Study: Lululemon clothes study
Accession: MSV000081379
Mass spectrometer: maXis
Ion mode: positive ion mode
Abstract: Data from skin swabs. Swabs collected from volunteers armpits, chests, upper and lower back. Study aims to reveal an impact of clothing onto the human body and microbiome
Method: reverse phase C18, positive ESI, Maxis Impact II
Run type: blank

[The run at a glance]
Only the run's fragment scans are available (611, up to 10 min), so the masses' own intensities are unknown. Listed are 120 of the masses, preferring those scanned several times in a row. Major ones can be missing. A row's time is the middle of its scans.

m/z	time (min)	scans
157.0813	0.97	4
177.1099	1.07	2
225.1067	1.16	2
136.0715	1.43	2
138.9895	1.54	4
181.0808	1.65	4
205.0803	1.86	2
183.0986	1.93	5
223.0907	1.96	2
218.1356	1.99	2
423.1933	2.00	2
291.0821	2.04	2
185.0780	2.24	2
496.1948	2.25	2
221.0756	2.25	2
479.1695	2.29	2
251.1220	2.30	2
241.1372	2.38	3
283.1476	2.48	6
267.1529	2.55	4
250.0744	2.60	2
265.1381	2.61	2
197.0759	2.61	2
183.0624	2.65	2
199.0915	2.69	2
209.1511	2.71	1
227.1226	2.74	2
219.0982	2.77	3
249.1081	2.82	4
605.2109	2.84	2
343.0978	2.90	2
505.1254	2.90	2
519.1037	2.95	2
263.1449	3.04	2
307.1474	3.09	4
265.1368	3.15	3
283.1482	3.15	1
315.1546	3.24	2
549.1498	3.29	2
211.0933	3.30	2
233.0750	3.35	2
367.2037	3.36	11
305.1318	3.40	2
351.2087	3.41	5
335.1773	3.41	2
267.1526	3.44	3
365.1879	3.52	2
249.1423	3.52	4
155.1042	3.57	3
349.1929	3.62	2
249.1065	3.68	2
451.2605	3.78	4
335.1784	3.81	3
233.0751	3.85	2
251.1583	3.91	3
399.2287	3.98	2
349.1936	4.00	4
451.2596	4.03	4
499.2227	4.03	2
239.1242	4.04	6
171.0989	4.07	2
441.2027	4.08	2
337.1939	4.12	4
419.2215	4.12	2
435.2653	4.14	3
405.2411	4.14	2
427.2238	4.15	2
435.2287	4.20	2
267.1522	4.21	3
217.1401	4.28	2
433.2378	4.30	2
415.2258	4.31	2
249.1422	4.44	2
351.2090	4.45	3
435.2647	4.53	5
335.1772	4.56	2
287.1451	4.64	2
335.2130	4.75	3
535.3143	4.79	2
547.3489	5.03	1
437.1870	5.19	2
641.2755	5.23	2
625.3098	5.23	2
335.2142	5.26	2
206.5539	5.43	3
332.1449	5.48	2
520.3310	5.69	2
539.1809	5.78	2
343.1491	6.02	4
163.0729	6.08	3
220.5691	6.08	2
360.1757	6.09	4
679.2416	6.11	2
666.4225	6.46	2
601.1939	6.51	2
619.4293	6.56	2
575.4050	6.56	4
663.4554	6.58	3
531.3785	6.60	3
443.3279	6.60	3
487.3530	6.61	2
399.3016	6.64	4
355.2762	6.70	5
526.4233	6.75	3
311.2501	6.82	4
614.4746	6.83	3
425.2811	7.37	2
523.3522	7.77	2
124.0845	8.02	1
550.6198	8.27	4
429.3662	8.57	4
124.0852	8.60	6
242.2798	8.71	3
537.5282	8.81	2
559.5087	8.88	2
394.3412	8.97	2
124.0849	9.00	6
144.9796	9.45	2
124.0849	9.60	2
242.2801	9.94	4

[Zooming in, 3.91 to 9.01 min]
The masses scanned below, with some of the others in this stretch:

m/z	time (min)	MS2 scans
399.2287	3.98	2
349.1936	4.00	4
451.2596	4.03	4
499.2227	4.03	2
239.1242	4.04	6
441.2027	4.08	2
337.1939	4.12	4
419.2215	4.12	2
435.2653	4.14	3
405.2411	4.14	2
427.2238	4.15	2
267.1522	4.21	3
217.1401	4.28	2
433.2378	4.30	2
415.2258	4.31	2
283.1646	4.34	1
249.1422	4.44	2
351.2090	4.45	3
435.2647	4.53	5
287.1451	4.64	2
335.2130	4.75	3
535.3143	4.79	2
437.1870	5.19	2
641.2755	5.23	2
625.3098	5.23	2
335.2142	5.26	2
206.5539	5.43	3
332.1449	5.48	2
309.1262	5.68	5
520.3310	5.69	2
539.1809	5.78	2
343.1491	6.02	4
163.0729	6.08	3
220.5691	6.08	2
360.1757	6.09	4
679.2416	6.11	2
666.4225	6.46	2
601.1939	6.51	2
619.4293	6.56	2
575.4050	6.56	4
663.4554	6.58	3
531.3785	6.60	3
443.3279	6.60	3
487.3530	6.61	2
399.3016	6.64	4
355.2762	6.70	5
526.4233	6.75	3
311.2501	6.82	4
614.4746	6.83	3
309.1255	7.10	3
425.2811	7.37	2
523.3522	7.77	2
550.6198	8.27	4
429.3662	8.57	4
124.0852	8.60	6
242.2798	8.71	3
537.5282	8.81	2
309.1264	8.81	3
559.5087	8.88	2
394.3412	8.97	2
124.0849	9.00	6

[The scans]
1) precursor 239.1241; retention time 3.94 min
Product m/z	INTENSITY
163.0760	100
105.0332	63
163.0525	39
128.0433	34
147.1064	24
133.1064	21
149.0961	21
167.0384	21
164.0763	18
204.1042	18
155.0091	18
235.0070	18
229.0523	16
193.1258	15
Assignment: Ion formula probably C11H20NaO4+. This ion alone may not settle the call. Much of the strong signal is not assigned to this ion.

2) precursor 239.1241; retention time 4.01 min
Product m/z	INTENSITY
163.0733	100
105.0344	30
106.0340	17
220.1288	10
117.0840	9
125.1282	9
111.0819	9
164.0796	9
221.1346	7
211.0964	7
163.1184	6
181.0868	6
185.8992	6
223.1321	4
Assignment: Unassigned.

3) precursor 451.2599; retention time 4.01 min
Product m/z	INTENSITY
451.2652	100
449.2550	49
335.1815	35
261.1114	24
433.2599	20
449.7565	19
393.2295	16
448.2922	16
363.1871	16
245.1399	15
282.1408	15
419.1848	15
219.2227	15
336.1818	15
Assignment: No annotation.

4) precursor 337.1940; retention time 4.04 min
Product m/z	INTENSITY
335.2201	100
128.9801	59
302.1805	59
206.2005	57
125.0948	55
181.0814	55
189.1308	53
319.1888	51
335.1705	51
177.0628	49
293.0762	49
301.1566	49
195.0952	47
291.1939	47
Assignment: Ion formula probably C15H25N6O3+. This scan alone may not settle the call.

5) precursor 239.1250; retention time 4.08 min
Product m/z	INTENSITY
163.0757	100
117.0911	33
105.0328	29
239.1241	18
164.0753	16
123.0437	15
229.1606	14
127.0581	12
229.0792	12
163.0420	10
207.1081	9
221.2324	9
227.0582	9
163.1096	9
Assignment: C13H19O4+; most likely C13H18O4 as [M+H]+. No structure assigned. Likely class: Benzene and substituted derivatives. This scan alone may not settle the call.
Fragment ions: 105.0328 = C7H5O+ | 117.0911 = C6H13O2+ | 123.0437 = C7H7O2+ | 163.0757 = C10H11O2+

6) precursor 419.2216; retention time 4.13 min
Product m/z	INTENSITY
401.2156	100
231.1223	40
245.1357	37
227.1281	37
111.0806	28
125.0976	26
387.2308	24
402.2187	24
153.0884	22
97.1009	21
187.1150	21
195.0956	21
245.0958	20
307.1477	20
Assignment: Low-mass fragments fit 97.1009 C7H13+.

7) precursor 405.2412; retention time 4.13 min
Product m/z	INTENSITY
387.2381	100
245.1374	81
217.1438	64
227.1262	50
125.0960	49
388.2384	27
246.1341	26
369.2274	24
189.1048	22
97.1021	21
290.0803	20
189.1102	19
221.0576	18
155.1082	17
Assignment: Ion formula probably C21H35F2O5+. This scan alone may not settle the call.
Fragment ions: 97.1021 = C7H13+ | 125.0960 = C8H13O+ | 155.1082 = C9H15O2+ | 217.1438 = C11H21O4+ | 369.2274 = C21H31F2O3+ | 387.2381 = C21H33F2O4+
Chance of each structure for C21H34F2O5 [M+H]+: cobiprostone, CCC(C)CC(F)(F)C1(O)CCC2C(CC(=O)C2CCCCCCC(=O)O)O1 (29%) | none of these (71%)

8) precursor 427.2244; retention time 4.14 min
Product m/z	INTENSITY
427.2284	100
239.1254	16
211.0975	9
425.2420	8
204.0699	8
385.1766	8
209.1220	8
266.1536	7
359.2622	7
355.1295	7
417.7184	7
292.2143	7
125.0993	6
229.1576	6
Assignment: Ion formula probably C20H36NaO8+. This ion alone may not settle the call.

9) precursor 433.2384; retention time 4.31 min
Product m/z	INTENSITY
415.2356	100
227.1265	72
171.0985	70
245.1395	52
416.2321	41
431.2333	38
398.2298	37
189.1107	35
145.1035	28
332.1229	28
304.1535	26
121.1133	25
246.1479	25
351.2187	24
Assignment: Ion formula probably C21H37O9+. This scan alone may not settle the call. Much of the strong signal is not assigned to this ion.

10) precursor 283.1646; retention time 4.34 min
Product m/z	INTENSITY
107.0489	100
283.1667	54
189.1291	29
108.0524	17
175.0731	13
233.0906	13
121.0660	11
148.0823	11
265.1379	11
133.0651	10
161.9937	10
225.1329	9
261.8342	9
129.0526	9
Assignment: Tentative formulas, best first: C14H23N2O4+, score 0.18.

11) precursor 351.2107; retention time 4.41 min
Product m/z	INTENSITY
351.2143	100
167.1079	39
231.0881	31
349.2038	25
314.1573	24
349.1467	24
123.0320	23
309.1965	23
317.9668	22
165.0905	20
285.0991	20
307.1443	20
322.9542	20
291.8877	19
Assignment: Ion formula probably C18H32NaO5+. This ion alone may not settle the call.

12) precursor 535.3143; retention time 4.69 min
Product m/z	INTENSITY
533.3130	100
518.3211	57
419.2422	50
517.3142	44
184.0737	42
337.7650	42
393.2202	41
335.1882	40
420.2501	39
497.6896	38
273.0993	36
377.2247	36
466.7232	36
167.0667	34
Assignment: Unknown.

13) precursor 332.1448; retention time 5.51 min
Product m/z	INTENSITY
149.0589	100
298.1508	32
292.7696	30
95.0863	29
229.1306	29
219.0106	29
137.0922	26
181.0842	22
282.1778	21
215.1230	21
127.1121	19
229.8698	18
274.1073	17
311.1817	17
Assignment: Ion formula probably C18H22NO5+. This scan alone may not settle the call.

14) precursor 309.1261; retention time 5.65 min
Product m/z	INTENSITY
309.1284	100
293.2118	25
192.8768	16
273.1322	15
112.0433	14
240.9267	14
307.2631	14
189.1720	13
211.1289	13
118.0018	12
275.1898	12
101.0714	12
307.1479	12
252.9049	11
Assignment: Low-mass fragments fit 101.0714 C4H9N2O+.

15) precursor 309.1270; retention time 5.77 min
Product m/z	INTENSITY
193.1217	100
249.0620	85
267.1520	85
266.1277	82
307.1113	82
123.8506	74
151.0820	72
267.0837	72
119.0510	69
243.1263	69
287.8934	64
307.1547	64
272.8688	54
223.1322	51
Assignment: Ion formula probably C14H22NaO6+. This ion alone may not settle the call. Much of the strong signal is not assigned to this ion.

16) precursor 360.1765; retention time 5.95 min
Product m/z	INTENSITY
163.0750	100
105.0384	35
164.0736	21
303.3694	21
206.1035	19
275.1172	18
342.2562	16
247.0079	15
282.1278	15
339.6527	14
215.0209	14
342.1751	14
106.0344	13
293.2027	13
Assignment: Ion formula probably C20H26NO5+. This scan alone may not settle the call. Much of the strong signal is not assigned to this ion.

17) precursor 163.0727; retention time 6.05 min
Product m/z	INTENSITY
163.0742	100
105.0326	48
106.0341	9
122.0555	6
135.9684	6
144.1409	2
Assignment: Ion formula probably C8H12NaO2+. This scan alone may not settle the call.

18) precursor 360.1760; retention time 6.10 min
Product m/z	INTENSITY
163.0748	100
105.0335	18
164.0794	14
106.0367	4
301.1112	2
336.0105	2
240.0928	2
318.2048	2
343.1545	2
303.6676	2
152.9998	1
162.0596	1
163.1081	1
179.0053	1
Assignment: The ion is C20H26NO5+. This scan alone may not settle the call.
Fragment ions: 105.0335 = C7H5O+ | 163.0748 = C10H11O2+

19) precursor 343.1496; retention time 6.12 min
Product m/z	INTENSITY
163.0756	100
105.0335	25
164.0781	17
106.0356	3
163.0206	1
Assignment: Tentatively Di(propylene glycol) dibenzoate, CC(COCC(C)OC(=O)c1ccccc1)OC(=O)c1ccccc1 (C20H22O5, [M+H]+). Likely class: Benzene and substituted derivatives.
Fragment ions: 105.0335 = C7H5O+ | 163.0756 = C10H11O2+
Chance of each structure for C20H22O5 [M+H]+: Di(propylene glycol) dibenzoate, CC(COCC(C)OC(=O)c1ccccc1)OC(=O)c1ccccc1 (61%) | 2-(2-benzoyloxypropoxy)propyl benzoate, CC(COC(=O)c1ccccc1)OCC(C)OC(=O)c1ccccc1 (11%) | 3-(3-benzoyloxypropoxy)propyl benzoate, O=C(OCCCOCCCOC(=O)c1ccccc1)c1ccccc1 (10%) | 2-(1-benzoyloxypropan-2-yloxy)propyl benzoate, CC(COC(=O)c1ccccc1)OC(C)COC(=O)c1ccccc1 (9%) | none of these (9%)

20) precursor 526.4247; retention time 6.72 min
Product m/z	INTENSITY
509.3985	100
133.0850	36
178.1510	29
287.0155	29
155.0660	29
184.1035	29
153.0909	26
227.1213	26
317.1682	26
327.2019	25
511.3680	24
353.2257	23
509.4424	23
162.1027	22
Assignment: Ion formula probably C27H60NO8+. This scan alone may not settle the call. Much of the strong signal is not assigned to this ion.

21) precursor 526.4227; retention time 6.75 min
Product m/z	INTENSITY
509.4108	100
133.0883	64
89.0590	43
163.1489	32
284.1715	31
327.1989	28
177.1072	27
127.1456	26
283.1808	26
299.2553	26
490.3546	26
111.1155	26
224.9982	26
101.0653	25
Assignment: Low-mass fragments fit 163.1489 C12H19+, 111.1155 C8H15+, 89.0590 C4H9O2+.

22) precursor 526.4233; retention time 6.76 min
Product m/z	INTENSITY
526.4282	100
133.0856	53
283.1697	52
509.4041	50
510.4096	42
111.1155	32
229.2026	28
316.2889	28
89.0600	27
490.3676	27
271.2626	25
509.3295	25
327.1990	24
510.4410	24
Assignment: Low-mass fragments fit 111.1155 C8H15+, 89.0600 C4H9O2+.

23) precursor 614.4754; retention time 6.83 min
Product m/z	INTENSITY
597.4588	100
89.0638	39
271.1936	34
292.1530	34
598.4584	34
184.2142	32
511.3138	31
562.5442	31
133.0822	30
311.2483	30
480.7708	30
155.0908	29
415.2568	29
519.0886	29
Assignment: Ion formula probably C31H68NO10+. This scan alone may not settle the call.

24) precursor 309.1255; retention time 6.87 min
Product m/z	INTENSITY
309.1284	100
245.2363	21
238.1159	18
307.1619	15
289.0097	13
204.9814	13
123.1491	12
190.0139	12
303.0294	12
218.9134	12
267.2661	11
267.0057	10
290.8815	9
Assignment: Ion formula probably C18H22KO2+. This ion alone may not settle the call.

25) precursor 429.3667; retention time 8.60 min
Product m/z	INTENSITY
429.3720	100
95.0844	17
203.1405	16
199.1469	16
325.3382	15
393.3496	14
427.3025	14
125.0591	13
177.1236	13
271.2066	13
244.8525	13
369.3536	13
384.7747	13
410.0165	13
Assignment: Ion formula probably C29H49O2+. This scan alone may not settle the call.

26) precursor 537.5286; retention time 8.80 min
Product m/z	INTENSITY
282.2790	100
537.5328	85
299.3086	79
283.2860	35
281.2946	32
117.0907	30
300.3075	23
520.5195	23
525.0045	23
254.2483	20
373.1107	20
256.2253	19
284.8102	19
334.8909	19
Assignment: Tentatively N-[2-(hexadecanoylamino)ethyl]hexadecanamide, CCCCCCCCCCCCCCCC(=O)NCCNC(=O)CCCCCCCCCCCCCCC or a related isomer (C34H68N2O2, [M+H]+). This scan alone may not settle the call.
Fragment ions: 117.0907 = C6H13O2+ | 254.2483 = C16H32NO+ | 256.2253 = C15H30NO2+ | 281.2946 = C18H37N2+ | 282.2790 = C18H36NO+ | 299.3086 = C18H39N2O+ | 537.5328 = C34H69N2O2+ precursor

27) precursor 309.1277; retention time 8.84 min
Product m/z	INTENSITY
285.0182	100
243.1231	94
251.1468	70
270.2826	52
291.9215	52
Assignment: Ion formula probably C14H22NaO6+. This ion alone may not settle the call.

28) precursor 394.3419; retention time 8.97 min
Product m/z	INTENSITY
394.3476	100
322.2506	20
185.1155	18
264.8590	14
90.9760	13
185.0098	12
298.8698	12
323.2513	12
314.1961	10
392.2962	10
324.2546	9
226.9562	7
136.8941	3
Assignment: Ion formula probably C28H44N+. This scan alone may not settle the call.

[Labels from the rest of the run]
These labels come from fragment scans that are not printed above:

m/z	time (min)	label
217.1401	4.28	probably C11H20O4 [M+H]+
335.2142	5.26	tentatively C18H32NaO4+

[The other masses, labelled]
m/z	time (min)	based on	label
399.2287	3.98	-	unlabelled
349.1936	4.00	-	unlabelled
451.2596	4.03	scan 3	unlabelled
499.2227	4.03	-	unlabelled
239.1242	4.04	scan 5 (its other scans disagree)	probably C13H18O4 [M+H]+
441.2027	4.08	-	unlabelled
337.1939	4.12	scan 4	tentatively C15H25N6O3+
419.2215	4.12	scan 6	unlabelled
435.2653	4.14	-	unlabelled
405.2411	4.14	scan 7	tentatively C21H35F2O5+
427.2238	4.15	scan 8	tentatively C20H36NaO8+
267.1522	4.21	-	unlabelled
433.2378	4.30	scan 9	tentatively C21H37O9+ (the spectrum may be mixed)
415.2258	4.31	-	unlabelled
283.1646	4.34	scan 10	unlabelled
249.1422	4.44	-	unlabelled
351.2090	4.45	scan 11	tentatively C18H32NaO5+
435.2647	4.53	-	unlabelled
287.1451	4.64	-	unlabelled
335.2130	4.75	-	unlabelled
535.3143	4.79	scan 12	unlabelled
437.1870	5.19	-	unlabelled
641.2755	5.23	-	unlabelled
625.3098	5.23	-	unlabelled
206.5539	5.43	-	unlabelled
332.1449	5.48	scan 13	tentatively C18H22NO5+
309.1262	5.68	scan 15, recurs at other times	tentatively C14H22NaO6+ (the spectrum may be mixed) (perhaps background, or a peak's tail)
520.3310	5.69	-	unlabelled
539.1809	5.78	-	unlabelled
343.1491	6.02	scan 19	tentatively Di(propylene glycol) dibenzoate, C20H22O5 [M+H]+, usually a lab contaminant
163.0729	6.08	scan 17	tentatively C8H12NaO2+
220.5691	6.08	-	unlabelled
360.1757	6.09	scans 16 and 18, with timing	probably [M+NH4]+ of the molecule that gives 343.1491 (tentatively Di(propylene glycol) dibenzoate), usually a lab contaminant
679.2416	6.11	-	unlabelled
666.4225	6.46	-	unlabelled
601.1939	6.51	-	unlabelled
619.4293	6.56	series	probably an ethoxylated polymer, one of a series 44.026 Da apart in neutral mass
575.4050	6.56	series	probably an ethoxylated polymer, one of a series 44.026 Da apart in neutral mass
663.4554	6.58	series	probably an ethoxylated polymer, one of a series 44.026 Da apart in neutral mass
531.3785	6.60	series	probably an ethoxylated polymer, one of a series 44.026 Da apart in neutral mass
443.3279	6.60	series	probably an ethoxylated polymer, one of a series 44.026 Da apart in neutral mass
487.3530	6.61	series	probably an ethoxylated polymer, one of a series 44.026 Da apart in neutral mass
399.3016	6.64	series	probably an ethoxylated polymer, one of a series 44.026 Da apart in neutral mass
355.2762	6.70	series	probably an ethoxylated polymer, one of a series 44.026 Da apart in neutral mass
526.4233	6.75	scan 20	tentatively C27H60NO8+ (the spectrum may be mixed), in a PEG-type series, so probably a contaminant
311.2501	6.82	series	probably an ethoxylated polymer, one of a series 44.026 Da apart in neutral mass
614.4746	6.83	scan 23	tentatively C31H68NO10+, in a PEG-type series, so probably a contaminant
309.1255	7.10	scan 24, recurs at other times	tentatively C18H22KO2+ (perhaps background, or a peak's tail)
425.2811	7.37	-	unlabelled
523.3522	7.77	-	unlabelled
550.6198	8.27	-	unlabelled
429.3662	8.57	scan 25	tentatively C29H49O2+
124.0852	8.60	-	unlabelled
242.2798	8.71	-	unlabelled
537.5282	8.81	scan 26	tentatively N-[2-(hexadecanoylamino)ethyl]hexadecanamide or an isomer, C34H68N2O2 [M+H]+, usually a lab contaminant
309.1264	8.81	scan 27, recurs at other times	tentatively C14H22NaO6+ (perhaps background, or a peak's tail)
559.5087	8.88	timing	probably [M+Na]+ of the molecule that gives 537.5282 (tentatively N-[2-(hexadecanoylamino)ethyl]hexadecanamide or an isomer), usually a lab contaminant
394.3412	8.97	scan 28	tentatively C28H44N+
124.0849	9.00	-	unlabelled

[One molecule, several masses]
- At 6.02 min, 2 masses probably come from one molecule, tentatively Di(propylene glycol) dibenzoate (C20H22O5), usually a lab contaminant: 343.1491 [M+H]+ and 360.1757 [M+NH4]+.
- At 8.81 min, 2 masses probably come from one molecule, tentatively N-[2-(hexadecanoylamino)ethyl]hexadecanamide or an isomer (C34H68N2O2), usually a lab contaminant: 537.5282 [M+H]+ and 559.5087 [M+Na]+.